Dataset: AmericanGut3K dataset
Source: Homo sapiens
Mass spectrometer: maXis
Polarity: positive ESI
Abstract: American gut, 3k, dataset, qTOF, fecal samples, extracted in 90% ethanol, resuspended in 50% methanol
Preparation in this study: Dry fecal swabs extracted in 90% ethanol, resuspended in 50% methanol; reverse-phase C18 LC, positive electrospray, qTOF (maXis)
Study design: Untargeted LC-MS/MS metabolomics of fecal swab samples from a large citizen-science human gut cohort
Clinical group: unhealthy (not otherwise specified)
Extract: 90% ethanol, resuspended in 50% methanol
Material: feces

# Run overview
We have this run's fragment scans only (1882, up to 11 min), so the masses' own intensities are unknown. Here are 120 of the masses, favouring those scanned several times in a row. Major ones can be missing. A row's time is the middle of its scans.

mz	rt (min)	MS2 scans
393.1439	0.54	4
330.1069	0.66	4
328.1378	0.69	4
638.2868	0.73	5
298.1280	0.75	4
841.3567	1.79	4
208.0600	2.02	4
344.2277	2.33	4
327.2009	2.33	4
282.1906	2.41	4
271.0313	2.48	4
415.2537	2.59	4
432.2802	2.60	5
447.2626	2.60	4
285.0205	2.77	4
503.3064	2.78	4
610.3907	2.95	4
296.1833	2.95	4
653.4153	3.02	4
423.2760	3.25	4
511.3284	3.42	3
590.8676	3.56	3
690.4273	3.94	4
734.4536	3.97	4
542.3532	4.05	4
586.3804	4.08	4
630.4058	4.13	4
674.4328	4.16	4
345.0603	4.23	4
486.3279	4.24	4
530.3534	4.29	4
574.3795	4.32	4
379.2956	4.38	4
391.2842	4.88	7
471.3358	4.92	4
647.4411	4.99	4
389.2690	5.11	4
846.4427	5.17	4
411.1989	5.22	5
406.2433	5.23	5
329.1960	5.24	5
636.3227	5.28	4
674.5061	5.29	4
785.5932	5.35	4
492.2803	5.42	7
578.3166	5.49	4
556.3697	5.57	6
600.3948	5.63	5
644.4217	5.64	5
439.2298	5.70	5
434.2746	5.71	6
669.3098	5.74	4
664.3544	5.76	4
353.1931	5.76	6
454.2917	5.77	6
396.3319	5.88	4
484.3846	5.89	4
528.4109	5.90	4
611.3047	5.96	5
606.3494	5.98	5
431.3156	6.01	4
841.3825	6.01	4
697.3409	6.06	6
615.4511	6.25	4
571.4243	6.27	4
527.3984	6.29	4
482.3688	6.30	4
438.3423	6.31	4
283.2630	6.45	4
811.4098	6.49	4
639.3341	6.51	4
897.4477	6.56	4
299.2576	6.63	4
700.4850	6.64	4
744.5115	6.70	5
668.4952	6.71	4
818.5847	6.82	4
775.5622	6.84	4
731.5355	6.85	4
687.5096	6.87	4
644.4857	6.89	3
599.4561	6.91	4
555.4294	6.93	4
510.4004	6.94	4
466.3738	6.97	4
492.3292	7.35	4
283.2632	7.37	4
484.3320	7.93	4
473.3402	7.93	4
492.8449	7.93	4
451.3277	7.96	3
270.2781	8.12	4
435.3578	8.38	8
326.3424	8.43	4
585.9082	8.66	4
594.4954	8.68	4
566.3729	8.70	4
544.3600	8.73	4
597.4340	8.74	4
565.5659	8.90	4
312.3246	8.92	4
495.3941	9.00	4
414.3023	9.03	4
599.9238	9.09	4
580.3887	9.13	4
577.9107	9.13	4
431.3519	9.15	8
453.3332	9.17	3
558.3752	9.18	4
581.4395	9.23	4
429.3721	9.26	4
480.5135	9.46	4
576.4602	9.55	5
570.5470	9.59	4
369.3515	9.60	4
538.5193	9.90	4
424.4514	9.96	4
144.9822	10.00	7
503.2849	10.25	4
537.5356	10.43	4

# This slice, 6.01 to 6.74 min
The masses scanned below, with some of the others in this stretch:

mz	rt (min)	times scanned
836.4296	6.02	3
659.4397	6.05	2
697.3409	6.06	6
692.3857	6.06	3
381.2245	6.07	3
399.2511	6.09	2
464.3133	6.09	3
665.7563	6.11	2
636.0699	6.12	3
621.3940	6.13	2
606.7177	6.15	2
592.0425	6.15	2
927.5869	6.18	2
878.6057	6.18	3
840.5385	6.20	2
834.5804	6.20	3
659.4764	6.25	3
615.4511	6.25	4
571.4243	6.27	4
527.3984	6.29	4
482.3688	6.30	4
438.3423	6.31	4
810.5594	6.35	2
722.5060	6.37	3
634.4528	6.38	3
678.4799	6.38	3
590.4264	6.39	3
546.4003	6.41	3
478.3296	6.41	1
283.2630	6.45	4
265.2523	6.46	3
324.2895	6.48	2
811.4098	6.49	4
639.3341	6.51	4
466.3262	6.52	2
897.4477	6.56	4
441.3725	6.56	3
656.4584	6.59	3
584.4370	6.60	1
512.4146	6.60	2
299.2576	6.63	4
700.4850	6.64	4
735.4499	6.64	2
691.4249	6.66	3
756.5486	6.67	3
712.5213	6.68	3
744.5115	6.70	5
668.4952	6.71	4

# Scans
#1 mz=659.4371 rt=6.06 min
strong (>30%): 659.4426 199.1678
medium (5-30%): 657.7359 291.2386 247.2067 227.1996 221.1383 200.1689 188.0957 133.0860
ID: Fragments with one fitting formula: 133.0860 C6H13O3+.

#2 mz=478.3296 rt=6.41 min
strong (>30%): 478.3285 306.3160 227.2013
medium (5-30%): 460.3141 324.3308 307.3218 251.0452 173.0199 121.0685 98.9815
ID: Ranked ion formulas (unconfirmed): C24H49NO6P+, score 0.40.

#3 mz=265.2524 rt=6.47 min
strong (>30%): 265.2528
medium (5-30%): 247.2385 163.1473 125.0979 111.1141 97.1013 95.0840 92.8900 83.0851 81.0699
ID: Ion formula C18H33O+; adduct and structure open.

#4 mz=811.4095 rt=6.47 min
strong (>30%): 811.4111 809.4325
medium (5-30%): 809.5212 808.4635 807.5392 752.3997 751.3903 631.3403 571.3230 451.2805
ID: Tentative composition C41H63O16+. A better scan would help confirm this.

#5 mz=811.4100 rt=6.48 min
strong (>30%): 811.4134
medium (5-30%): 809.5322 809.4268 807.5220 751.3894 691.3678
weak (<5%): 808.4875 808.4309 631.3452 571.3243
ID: Precursor loses C2H4O2 to 751.3894, C6H12O6 to 631.3452.

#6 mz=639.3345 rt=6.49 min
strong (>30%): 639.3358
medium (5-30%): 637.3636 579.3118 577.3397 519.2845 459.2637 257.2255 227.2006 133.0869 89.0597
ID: Tentative composition C31H52NaO12+. A better scan would help confirm this.

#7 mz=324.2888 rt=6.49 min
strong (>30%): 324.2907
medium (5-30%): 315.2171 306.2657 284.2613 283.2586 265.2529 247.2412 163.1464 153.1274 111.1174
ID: Tentative composition C20H38NO2+.

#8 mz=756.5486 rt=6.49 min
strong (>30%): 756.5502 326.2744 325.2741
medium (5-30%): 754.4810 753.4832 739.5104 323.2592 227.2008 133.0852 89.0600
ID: Ranked ion formulas (unconfirmed): C40H80NNaO8P+, score 0.16. Fragments with one fitting formula: 89.0600 C4H9O2+.

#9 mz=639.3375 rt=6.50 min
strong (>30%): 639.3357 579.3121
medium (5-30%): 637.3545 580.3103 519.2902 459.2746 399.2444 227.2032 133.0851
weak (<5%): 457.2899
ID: Tentative composition C31H52NaO12+. A better scan would help confirm this.
Assigned peaks: 639.3357 = precursor | 579.3121 = C29H48NaO10+ (loss of C2H4O2) | 519.2902 = C27H44NaO8+ | 457.2899 = C26H42NaO5+ | 133.0851 = C6H13O3+

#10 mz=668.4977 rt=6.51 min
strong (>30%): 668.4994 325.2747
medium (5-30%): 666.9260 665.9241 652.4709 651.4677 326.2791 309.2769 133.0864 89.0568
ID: Precursor loses NH3 to 651.4677. Fragments with one fitting formula: 133.0864 C6H13O3+.

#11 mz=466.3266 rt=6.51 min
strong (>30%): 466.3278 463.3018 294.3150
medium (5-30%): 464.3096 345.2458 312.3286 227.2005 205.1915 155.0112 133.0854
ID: Ion formula C23H49NO6P+; adduct and structure open. A better scan would help confirm this.

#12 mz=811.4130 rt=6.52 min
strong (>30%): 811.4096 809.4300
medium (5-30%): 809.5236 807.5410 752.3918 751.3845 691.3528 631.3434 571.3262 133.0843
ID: Tentative composition C39H64NaO16+. A better scan would help confirm this.

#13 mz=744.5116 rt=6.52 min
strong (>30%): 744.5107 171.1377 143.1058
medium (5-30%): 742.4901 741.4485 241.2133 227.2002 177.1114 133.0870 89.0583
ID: Tentative composition C36H74NO14+.
Assigned peaks: 744.5107 = precursor | 227.2002 = C14H27O2+ | 171.1377 = C10H19O2+ | 143.1058 = C8H15O2+
Ranked candidates for C36H70O14 [M+NH4]+: CCCCCCCC(=O)OCCOCCOCCOCCOCCOCCOCCOCCOCCOCCOCCOC(=O)CCCCC, p=45% | not listed, p=55%

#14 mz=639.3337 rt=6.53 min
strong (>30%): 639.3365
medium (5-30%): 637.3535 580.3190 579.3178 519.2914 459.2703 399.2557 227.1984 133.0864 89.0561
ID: Tentative composition C31H52NaO12+. A better scan would help confirm this.
Assigned peaks: 639.3365 = precursor | 579.3178 = C31H47O10+ | 459.2703 = C25H40NaO6+ | 399.2557 = C18H39O9+ | 133.0864 = C6H13O3+

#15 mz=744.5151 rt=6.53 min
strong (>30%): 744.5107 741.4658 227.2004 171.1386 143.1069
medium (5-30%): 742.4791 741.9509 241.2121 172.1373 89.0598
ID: Tentative composition C36H74NO14+.
Assigned peaks: 744.5107 = precursor | 227.2004 = C14H27O2+ | 171.1386 = C10H19O2+ | 143.1069 = C8H15O2+ | 89.0598 = C4H9O2+
Ranked candidates for C36H70O14 [M+NH4]+: CCCCCCCC(=O)OCCOCCOCCOCCOCCOCCOCCOCCOCCOCCOCCOC(=O)CCCCC, p=45% | not listed, p=55%

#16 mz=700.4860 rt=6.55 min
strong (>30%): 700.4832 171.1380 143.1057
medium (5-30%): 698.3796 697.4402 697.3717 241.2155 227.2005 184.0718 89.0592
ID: Tentative composition C34H70NO13+.
Assigned peaks: 700.4832 = precursor | 241.2155 = C15H29O2+ | 227.2005 = C14H27O2+ | 171.1380 = C10H19O2+ | 143.1057 = C8H15O2+ | 89.0592 = C4H9O2+
Ranked candidates for C34H66O13 [M+NH4]+: CCCCCCCC(=O)OCCOCCOCCOCCOCCOCCOCCOCCOCCOCCOC(=O)CCCCC, p=20% | CCCCCC(=O)OCCOCCOCCOCCOCCOCCOCCOCCOCCOCCOC(=O)C(CC)CCCC, p=13% | not listed, p=67%

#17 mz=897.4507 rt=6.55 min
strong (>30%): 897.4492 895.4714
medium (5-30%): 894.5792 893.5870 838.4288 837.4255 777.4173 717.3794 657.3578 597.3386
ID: Tentative composition C43H70NaO18+. A better scan would help confirm this.

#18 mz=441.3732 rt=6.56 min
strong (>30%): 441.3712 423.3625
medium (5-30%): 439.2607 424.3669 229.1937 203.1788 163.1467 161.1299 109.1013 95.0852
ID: [M+H]+ of C30H48O2; a weak lead is Soyaspongenol C, CC1(C)C=CC2(C)CCC3(C)C(=CCC4C5(C)CCC(O)C(C)(CO)C5CCC43C)C2C1 or something close to it.
Assigned peaks: 441.3712 = precursor | 423.3625 = C30H47O+ (loss of H2O) | 229.1937 = C17H25+ | 203.1788 = C15H23+ | 109.1013 = C8H13+ | 95.0852 = C7H11+
Ranked candidates for C30H48O2 [M+H]+: Soyaspongenol C, CC1(C)C=CC2(C)CCC3(C)C(=CCC4C5(C)CCC(O)C(C)(CO)C5CCC43C)C2C1, p=26% | CC1(C)CCC23CCC4(C)C(CCC5C6(C)CC(=O)CC(C)(C)C6CCC54C)C2C1OC3, p=11% | allobetulone, CC1(C)CCC23CCC4(C)C(CCC5C6(C)CCC(=O)C(C)(C)C6CCC54C)C2C1OC3, p=8% | not listed, p=55%

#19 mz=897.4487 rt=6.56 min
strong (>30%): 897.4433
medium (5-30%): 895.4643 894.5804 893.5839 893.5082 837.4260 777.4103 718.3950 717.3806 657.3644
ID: Tentative composition C43H70NaO18+. A better scan would help confirm this.

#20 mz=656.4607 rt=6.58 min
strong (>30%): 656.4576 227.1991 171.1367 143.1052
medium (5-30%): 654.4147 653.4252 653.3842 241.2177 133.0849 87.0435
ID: Tentative composition C32H66NO12+. A better scan would help confirm this.
Assigned peaks: 656.4576 = precursor | 227.1991 = C14H27O2+ | 171.1367 = C10H19O2+ | 133.0849 = C6H13O3+ | 87.0435 = C4H7O2+

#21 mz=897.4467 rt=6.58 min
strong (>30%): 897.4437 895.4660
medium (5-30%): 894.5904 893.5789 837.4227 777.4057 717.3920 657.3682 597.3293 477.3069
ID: Tentative composition C43H70NaO18+. A better scan would help confirm this.

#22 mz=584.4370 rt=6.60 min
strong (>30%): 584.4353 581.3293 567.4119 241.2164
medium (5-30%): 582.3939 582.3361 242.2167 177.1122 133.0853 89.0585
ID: Tentative composition C29H62NO10+. The call may need more than this one scan.
Assigned peaks: 584.4353 = precursor | 567.4119 = C29H59O10+ (loss of NH3) | 241.2164 = C15H29O2+ | 133.0853 = C6H13O3+ | 89.0585 = C4H9O2+

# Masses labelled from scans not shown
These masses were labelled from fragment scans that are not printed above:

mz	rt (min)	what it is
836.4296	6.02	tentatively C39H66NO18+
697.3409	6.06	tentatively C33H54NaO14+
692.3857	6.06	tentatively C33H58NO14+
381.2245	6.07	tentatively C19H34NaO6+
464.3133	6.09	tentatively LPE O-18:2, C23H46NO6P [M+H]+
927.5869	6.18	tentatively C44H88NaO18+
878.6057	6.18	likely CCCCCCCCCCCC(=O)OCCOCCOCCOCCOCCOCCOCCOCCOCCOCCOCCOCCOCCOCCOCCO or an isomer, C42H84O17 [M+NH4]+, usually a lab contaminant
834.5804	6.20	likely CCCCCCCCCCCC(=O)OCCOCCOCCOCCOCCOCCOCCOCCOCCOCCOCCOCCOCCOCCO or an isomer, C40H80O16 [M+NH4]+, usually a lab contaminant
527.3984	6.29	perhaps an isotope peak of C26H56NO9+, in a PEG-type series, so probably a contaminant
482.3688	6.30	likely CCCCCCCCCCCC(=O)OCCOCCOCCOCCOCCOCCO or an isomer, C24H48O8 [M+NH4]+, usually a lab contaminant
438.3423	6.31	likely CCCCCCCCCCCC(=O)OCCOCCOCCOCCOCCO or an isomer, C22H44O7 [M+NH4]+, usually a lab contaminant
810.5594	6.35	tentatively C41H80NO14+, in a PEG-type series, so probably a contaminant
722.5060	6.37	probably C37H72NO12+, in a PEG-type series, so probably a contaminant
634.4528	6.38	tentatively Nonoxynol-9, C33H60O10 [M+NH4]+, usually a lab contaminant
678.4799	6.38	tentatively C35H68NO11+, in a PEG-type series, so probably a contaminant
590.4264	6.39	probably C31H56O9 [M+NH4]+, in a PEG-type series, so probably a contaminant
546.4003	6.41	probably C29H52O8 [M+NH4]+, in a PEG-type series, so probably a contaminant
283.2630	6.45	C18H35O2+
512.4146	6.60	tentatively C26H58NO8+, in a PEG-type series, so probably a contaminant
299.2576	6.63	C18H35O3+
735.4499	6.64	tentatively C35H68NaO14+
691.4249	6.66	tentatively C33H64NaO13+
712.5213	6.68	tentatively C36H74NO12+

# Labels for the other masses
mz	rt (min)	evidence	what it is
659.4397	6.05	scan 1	not assigned
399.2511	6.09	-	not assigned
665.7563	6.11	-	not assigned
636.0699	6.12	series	likely a PEG-type polymer or detergent, in a series with steps of C2H4O
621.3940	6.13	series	likely a PEG-type polymer or detergent, in a series with steps of C2H4O
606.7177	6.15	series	likely a PEG-type polymer or detergent, in a series with steps of C2H4O
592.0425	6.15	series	likely a PEG-type polymer or detergent, in a series with steps of C2H4O
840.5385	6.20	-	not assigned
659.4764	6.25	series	likely a PEG-type polymer or detergent, in a series with steps of C2H4O
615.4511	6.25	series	likely a PEG-type polymer or detergent, in a series with steps of C2H4O
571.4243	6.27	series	likely a PEG-type polymer or detergent, in a series with steps of C2H4O
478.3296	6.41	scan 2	not assigned
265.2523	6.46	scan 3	probably C18H33O+
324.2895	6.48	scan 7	tentatively C20H38NO2+
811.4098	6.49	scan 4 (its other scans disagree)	tentatively C41H63O16+
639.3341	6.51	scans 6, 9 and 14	tentatively C31H52NaO12+
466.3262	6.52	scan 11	probably C23H49NO6P+
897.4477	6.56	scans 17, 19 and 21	tentatively C43H70NaO18+
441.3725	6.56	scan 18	tentatively Soyaspongenol C or an isomer, C30H48O2 [M+H]+
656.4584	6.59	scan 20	tentatively C32H66NO12+
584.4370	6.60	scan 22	tentatively C29H62NO10+
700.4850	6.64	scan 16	tentatively C34H70NO13+
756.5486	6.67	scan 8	not assigned
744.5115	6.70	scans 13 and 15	tentatively C36H74NO14+
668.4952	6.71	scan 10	not assigned